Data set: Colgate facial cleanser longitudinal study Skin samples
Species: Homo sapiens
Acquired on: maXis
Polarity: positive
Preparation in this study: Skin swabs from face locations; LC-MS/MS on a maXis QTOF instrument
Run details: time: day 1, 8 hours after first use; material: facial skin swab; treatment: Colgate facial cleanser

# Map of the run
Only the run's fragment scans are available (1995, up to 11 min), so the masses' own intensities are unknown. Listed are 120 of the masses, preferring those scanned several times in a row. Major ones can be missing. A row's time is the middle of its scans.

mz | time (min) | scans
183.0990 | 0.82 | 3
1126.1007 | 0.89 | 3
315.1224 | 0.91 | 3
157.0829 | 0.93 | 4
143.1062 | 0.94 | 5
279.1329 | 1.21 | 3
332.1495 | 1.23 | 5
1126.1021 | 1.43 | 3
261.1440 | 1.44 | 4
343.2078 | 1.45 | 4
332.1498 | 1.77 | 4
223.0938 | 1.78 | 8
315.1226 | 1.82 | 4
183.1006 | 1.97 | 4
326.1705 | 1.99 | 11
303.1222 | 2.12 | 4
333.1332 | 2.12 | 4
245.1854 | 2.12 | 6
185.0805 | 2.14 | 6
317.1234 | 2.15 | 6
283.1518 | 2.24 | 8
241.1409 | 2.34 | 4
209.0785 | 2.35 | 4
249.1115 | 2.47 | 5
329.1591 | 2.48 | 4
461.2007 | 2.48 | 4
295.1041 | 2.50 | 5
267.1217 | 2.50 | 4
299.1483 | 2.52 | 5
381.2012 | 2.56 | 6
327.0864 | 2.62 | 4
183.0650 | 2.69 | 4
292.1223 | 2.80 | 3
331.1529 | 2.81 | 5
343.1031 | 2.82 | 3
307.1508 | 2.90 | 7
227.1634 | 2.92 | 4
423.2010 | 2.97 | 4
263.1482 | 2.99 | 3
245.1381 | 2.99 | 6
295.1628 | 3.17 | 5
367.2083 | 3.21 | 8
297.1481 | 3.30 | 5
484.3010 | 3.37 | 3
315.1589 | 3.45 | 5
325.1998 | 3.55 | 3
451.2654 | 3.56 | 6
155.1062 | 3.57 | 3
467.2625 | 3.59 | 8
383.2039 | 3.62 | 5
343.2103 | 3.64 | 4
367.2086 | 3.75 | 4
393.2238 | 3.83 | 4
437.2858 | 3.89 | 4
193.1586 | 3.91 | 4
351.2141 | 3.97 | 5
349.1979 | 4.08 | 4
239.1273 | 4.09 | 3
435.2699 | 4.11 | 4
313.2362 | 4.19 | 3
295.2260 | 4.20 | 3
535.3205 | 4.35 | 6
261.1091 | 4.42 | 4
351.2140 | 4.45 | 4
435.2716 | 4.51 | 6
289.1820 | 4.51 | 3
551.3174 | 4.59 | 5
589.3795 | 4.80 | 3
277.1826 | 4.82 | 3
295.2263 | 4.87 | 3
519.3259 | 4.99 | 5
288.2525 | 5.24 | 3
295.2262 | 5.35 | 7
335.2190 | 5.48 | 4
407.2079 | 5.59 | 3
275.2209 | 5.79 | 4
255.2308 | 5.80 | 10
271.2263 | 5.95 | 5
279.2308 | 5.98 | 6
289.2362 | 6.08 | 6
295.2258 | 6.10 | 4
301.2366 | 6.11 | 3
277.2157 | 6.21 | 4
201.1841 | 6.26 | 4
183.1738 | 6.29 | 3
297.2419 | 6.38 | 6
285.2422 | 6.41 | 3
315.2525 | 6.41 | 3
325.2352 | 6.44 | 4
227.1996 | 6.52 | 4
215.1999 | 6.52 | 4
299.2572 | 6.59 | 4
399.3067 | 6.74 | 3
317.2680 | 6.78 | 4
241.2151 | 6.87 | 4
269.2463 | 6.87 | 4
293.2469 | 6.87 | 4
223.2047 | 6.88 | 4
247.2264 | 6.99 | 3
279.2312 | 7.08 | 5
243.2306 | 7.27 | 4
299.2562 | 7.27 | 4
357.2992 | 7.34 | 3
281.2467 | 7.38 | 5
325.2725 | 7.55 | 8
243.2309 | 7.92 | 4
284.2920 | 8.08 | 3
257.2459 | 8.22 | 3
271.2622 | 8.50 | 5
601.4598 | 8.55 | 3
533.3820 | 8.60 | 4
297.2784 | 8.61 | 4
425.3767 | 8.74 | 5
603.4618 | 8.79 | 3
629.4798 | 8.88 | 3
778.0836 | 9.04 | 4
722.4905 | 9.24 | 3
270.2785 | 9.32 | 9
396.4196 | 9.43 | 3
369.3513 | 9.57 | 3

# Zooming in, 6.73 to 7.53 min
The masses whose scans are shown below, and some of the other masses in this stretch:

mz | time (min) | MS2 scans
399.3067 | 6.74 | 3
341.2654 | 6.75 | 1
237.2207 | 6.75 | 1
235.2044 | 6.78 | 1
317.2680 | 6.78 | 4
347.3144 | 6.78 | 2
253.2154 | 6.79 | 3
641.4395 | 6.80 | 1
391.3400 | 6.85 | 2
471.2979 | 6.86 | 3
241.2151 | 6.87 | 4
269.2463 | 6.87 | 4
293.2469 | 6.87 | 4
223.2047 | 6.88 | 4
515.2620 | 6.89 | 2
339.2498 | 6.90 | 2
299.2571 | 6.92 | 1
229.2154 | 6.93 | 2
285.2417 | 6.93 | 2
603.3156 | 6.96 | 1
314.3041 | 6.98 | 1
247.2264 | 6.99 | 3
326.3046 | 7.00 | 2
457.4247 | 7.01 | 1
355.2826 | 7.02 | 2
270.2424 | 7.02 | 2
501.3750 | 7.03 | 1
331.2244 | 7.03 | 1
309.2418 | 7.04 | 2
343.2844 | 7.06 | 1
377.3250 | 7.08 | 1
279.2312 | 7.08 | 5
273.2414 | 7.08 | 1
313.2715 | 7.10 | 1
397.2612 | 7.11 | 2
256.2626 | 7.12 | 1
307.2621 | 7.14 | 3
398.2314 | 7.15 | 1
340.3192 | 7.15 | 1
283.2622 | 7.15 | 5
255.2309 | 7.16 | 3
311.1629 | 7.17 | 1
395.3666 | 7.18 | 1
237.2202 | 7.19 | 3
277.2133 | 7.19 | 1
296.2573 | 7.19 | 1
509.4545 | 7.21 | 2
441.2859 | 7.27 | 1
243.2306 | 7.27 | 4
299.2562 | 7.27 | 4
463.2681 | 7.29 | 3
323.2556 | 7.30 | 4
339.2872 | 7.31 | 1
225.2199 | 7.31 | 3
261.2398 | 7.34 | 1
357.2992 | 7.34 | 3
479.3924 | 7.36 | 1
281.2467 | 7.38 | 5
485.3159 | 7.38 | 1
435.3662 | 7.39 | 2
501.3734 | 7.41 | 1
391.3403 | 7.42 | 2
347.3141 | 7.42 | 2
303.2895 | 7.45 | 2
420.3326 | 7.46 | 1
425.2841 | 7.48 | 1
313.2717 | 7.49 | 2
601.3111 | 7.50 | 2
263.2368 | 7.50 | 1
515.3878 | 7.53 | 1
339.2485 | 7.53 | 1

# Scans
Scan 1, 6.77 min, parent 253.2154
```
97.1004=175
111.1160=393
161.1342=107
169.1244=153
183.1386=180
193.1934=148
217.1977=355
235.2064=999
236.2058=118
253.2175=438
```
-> Composition C16H29O2+; not identified further. (p = 0.99)

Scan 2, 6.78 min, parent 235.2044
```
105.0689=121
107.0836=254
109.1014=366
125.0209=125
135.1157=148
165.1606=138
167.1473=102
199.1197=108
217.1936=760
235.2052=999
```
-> Composition C16H27O+; not identified further. (p = 0.90).
Chance of each structure for C16H26O [M+H]+: CC1=CC(O)CC(CC2CC=C(C)C2(C)C)C1 (0.12); 4-(1-adamantyl)cyclohexan-1-ol, OC1CCC(C23CC4CC(CC(C4)C2)C3)CC1 (0.07); C=C1CC2(C)OC3(CC2C(C)C)C(C)CCC13 (0.06); something else (0.75)

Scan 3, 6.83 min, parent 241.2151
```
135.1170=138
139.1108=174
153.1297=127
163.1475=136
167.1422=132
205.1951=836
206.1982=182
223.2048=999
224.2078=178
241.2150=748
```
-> Ion C15H29O2+, likely [M+H]+ of C15H28O2; structure open. (p = 0.93)

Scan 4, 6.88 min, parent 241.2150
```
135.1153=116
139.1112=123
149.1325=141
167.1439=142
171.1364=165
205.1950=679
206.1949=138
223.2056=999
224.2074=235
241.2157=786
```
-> Ion C15H29O2+, likely [M+H]+ of C15H28O2; structure open. (p = 0.94)

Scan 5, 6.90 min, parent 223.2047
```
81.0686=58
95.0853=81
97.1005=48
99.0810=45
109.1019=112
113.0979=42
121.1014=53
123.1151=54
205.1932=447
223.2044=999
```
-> Elutes with scan 3, and together they fit one molecule, C15H28O2, as [M+H]+ there and [M+H-H2O]+ here. The ion is then C15H27O+.
Chance of each structure for C15H26O [M+H]+: Bisabolol, CC(C)=CCCC(C)(O)C1CC=C(C)CC1 (0.43); Caryolan-1-ol, CC12CCCC(O)(C1)C1CC(C)(C)C1CC2 (0.15); 1,5,7,7-tetramethyltricyclo[4.4.1.02,8]undecan-5-ol, CC1(O)CCC2C3CCC2(C)CC1C3(C)C (0.03); something else (0.39)

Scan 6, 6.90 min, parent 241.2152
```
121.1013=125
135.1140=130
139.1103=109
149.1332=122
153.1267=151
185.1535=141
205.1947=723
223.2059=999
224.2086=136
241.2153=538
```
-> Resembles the [M+H]+ spectrum of delta-Tridecalactone (CCCCCCCCC1CCCC(=O)O1, m/z 213.1849); the precursor differs by +C2H4. So [M+H]+ of C15H28O2. The scaffold is a hypothesis.

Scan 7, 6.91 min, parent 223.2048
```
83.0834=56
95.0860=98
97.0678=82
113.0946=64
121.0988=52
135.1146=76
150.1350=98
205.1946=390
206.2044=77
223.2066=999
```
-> Elutes with scan 3, and the two masses fit one molecule, C15H28O2, as [M+H]+ there and [M+H-H2O]+ here. That would make the ion C15H27O+.
Chance of each structure for C15H26O [M+H]+: Bisabolol, CC(C)=CCCC(C)(O)C1CC=C(C)CC1 (0.22); Guaiol(-), CC1CCC(C(C)(C)O)CC2=C1CCC2C (0.20); b-Eudesmol, C=C1CCCC2(C)CCC(C(C)(C)O)CC12 (0.03); something else (0.55)

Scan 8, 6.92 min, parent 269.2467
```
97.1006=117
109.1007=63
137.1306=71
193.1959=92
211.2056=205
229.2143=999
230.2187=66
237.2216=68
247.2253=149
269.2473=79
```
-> Composition C17H33O2+; not identified further. (p = 0.99)

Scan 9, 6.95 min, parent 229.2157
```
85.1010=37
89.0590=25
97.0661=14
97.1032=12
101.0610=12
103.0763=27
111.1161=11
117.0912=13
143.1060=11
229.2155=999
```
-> Composition C14H29O2+; not identified further. (p = 1.00) Likely class: Fatty Acyls.

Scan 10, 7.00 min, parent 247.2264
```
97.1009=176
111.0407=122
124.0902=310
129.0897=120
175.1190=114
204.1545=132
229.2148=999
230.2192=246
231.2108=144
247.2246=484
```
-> Composition C14H31O3+; not identified further. (p = 0.94).
Chance of each structure for C14H30O3 [M+H]+: Hydroxycitronellal diethyl acetal, CCOC(CC(C)CCCC(C)(C)O)OCC (0.32); something else (0.68)

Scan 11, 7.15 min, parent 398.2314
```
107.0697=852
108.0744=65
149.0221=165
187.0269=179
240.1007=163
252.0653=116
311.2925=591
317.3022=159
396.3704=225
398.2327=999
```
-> Diethylamino hydroxybenzoyl hexyl benzoate, CCCCCCOC(=O)c1ccccc1C(=O)c1ccc(N(CC)CC)cc1O or a close isomer (C24H31NO4, [M+H]+). (p = 0.92). Likely class: Benzene and substituted derivatives.
Chance of each structure for C24H31NO4 [M+H]+: Diethylamino hydroxybenzoyl hexyl benzoate, CCCCCCOC(=O)c1ccccc1C(=O)c1ccc(N(CC)CC)cc1O (0.42); hexyl 2-[3-(diethylamino)-2-hydroxybenzoyl]benzoate, CCCCCCOC(=O)c1ccccc1C(=O)c1cccc(N(CC)CC)c1O (0.07); something else (0.51)

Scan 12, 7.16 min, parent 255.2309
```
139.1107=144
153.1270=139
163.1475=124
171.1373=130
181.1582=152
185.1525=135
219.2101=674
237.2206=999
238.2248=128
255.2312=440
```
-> Composition C16H31O2+; not identified further. (p = 1.00)

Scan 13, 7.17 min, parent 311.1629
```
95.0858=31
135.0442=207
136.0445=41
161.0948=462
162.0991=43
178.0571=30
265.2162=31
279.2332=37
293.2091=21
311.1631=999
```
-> Best structure, with high confidence: Avobenzone, COc1ccc(C(=O)CC(=O)c2ccc(C(C)(C)C)cc2)cc1 (C20H22O3, [M+H]+). (p = 0.92). Likely class: Linear 1,3-diarylpropanoids.
Chance of each structure for C20H22O3 [M+H]+: Avobenzone, COc1ccc(C(=O)CC(=O)c2ccc(C(C)(C)C)cc2)cc1 (0.92); something else (0.08)

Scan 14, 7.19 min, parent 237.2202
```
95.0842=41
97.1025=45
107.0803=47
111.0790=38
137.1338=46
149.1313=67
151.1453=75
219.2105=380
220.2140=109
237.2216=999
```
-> Composition C16H29O+; not identified further. May be an in-source fragment. (p = 1.00)

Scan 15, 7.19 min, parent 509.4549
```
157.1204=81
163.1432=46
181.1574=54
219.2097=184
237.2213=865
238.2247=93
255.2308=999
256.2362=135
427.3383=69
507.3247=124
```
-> Composition C32H61O4+; not identified further. (p = 1.00)

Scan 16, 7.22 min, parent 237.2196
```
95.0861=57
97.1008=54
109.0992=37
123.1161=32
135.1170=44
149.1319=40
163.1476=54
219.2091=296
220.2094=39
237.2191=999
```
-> Composition C16H29O+; not identified further. May be an in-source fragment. (p = 0.92)

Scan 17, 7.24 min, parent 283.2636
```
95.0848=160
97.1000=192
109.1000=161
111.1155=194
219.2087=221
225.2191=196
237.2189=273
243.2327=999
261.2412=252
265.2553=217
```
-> Composition C18H35O2+; not identified further. (p = 1.00) Likely class: Fatty Acyls.

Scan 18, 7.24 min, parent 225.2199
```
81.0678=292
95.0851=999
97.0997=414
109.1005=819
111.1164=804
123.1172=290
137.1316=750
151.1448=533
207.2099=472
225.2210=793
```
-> Composition C15H29O+; not identified further. (p = 1.00)

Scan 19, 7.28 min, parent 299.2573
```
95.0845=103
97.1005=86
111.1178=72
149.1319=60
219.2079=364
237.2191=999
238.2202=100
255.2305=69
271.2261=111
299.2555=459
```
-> Composition C18H35O3+; not identified further. (p = 1.00)

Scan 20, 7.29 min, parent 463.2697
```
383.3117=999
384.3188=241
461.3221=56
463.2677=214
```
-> Neutral losses: SO3 to 383.3117. Tentatively 2-[2-(2-pentadecoxyethoxy)ethoxy]ethyl hydrogen sulfate, CCCCCCCCCCCCCCCOCCOCCOCCOS(=O)(=O)O or a related isomer (C21H44O7S, [M+Na]+). (p = 0.70) Likely class: Organic sulfuric acids and derivatives.

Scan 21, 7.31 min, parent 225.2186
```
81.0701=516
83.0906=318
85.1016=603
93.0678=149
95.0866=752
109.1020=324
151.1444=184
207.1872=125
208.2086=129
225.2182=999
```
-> No confident match or formula.

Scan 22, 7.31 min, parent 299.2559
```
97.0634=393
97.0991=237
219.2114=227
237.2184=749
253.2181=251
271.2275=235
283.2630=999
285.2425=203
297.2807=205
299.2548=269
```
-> Tentative composition C18H35O3+.

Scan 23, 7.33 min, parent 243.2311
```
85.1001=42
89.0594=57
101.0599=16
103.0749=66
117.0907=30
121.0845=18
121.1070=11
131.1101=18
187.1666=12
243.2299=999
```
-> Ion C15H31O2+, likely [M+H]+ of C15H30O2; structure open. (p = 0.93). Likely class: Fatty Acyls.
Chance of each structure for C15H30O2 [M+H]+: Pentadecanoic acid, CCCCCCCCCCCCCCC(=O)O (0.21); Methyl tetradecanoate, CCCCCCCCCCCCCC(=O)OC (0.06); something else (0.73)

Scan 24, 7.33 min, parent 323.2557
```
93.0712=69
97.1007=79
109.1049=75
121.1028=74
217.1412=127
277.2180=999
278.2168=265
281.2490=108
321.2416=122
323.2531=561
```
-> Small ions: 97.1007 C7H13+. Tentative formulas, best first: C20H35O3+, score 0.21.

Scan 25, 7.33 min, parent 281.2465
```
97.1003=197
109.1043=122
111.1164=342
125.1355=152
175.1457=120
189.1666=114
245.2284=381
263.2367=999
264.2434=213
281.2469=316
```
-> Neutral losses: H2O to 263.2367. Composition C18H33O2+; not identified further. A better scan would help confirm this. (p = 0.98)

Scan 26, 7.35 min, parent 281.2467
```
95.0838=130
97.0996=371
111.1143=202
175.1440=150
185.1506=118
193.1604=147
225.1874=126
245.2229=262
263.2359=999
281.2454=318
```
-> Neutral losses: H2O to 263.2359. Composition C18H33O2+; not identified further. A better scan would help confirm this.

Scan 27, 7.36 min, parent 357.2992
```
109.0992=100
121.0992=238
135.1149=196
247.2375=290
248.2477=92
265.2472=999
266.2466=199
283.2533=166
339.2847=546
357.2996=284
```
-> Composition C21H41O4+; not identified further. A better scan would help confirm this. Some main peaks are unassigned, so the spectrum may be mixed.

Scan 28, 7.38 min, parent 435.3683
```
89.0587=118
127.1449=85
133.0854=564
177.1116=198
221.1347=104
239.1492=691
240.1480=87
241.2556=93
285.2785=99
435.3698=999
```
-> Ion C24H51O6+, likely [M+H]+ of C24H50O6; structure open. (p = 0.75). Likely class: Organooxygen compounds.
Chance of each structure for C24H50O6 [M+H]+: CCCCCCCCCCCCCCOCCOCCOCCOCCOCCO (0.38); CCCCCCCCOCCOCCOCCOCCOCCOCCCCCC (0.03); something else (0.59)

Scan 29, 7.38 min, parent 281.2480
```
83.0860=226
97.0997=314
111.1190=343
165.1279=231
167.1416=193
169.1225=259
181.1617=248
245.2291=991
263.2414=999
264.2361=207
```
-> Composition C18H33O2+; not identified further.

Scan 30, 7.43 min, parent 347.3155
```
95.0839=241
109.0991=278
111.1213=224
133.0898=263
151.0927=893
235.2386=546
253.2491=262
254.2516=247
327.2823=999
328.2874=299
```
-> No confident match or formula.

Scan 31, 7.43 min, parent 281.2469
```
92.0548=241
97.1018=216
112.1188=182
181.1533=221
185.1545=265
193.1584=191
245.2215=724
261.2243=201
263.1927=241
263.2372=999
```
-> Neutral losses: H2O to 263.2372. Composition C18H33O2+; not identified further. Some main peaks are unassigned, so the spectrum may be mixed.

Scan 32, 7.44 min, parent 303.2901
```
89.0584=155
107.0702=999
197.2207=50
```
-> Ion C18H39O3+, likely [M+H]+ of C18H38O3; structure open. (p = 0.95).
Chance of each structure for C18H38O3 [M+H]+: 2-(2-tetradecoxyethoxy)ethanol, CCCCCCCCCCCCCCOCCOCCO (0.52); something else (0.48)

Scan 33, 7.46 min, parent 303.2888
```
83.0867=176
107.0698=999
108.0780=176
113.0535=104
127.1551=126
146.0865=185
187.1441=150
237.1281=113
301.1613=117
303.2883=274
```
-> Tentative composition C18H39O3+. (p = 0.76).
Chance of each structure for C18H38O3 [M+H]+: 2-(2-tetradecan-7-yloxyethoxy)ethanol, CCCCCCCC(CCCCCC)OCCOCCO (0.05); 5-butoxyperoxy-5-butyldecane, CCCCCC(CCCC)(CCCC)OOOCCCC (0.04); 2-methoxy-3-tetradecoxypropan-1-ol, CCCCCCCCCCCCCCOCC(CO)OC (0.03); something else (0.88)

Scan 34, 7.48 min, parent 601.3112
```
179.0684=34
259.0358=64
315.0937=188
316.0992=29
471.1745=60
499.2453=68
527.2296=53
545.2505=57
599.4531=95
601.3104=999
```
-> Neutral losses: C4H8 to 545.2505. Ion C28H51NaO10P+, likely [M+Na]+ of C28H51O10P; structure open.

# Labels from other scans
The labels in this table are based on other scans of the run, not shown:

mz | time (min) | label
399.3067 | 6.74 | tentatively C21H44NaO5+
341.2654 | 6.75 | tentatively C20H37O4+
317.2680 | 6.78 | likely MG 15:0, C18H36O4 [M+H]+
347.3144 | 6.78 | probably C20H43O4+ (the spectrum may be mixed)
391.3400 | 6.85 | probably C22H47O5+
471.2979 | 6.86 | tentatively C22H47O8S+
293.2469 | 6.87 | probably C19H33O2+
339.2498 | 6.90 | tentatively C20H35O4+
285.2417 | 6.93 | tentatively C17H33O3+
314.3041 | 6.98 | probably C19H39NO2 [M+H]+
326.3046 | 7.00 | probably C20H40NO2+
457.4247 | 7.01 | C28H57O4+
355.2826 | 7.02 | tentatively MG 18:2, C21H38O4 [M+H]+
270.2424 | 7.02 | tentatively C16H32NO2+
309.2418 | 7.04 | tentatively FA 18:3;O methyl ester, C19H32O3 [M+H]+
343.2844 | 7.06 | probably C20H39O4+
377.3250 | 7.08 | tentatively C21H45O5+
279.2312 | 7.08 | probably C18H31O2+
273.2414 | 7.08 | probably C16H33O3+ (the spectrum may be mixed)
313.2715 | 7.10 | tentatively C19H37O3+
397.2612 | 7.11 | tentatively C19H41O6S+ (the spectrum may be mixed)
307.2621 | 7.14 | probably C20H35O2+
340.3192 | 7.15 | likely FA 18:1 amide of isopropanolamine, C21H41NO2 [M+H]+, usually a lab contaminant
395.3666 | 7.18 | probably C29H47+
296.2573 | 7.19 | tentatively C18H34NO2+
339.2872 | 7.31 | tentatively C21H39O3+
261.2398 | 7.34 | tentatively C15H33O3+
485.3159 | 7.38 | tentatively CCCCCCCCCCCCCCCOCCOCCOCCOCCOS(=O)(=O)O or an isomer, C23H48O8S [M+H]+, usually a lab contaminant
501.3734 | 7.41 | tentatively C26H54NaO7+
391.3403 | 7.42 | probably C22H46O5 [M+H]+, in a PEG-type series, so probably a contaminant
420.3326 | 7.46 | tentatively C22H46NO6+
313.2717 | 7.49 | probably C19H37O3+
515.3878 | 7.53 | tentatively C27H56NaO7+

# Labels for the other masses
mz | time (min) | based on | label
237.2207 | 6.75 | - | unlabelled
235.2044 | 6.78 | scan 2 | C16H27O+
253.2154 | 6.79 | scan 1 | C16H29O2+
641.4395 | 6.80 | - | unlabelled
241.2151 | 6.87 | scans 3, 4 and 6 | probably C15H28O2 [M+H]+
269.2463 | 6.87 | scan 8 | C17H33O2+
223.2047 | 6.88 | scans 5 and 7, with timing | probably [M+H-H2O]+ of the molecule that gives 241.2151 (C15H28O2)
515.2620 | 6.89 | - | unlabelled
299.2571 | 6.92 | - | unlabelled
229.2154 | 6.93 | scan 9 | C14H29O2+
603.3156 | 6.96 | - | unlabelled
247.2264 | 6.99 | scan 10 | C14H31O3+
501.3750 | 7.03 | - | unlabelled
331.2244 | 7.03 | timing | probably [M+Na]+ of the molecule that gives 309.2418 (tentatively FA 18:3;O methyl ester)
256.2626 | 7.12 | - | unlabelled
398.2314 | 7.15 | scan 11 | Diethylamino hydroxybenzoyl hexyl benzoate or an isomer, C24H31NO4 [M+H]+
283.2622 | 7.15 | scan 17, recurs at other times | C18H35O2+ (perhaps background, or a peak's tail)
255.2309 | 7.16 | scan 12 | C16H31O2+
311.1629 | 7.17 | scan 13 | Avobenzone, C20H22O3 [M+H]+
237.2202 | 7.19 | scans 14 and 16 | C16H29O+
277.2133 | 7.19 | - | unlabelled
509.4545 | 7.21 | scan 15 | C32H61O4+
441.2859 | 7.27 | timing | probably [M+H]+ of the molecule that gives 463.2681 (C21H44O7S), usually a lab contaminant
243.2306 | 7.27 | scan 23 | probably C15H30O2 [M+H]+
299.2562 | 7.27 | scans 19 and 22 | C18H35O3+
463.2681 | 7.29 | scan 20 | tentatively 2-[2-(2-pentadecoxyethoxy)ethoxy]ethyl hydrogen sulfate or an isomer, C21H44O7S [M+Na]+, usually a lab contaminant
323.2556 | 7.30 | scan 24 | unlabelled
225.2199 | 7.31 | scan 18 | C15H29O+
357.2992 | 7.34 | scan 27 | probably C21H41O4+ (the spectrum may be mixed)
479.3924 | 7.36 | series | likely a PEG-type polymer or detergent, in a series with steps of C2H4O
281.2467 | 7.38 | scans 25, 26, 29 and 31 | probably C18H33O2+
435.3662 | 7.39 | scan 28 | probably C24H50O6 [M+H]+, in a PEG-type series, so probably a contaminant
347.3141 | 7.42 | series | likely a PEG-type polymer or detergent, in a series with steps of C2H4O
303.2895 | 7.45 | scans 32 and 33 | probably C18H38O3 [M+H]+, in a PEG-type series, so probably a contaminant
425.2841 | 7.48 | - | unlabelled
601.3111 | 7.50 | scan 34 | probably C28H51O10P [M+Na]+
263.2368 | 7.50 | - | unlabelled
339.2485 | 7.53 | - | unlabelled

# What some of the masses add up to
- At 6.87 min, 2 masses probably come from one molecule, C15H28O2: 241.2151 [M+H]+ and 223.2047 [M+H-H2O]+.
- At 7.04 min, 2 masses probably come from one molecule, tentatively FA 18:3;O methyl ester (C19H32O3): 309.2418 [M+H]+ and 331.2244 [M+Na]+.
- At 7.29 min, 2 masses probably come from one molecule, tentatively 2-[2-(2-pentadecoxyethoxy)ethoxy]ethyl hydrogen sulfate or an isomer (C21H44O7S), usually a lab contaminant: 463.2681 [M+Na]+ and 441.2859 [M+H]+.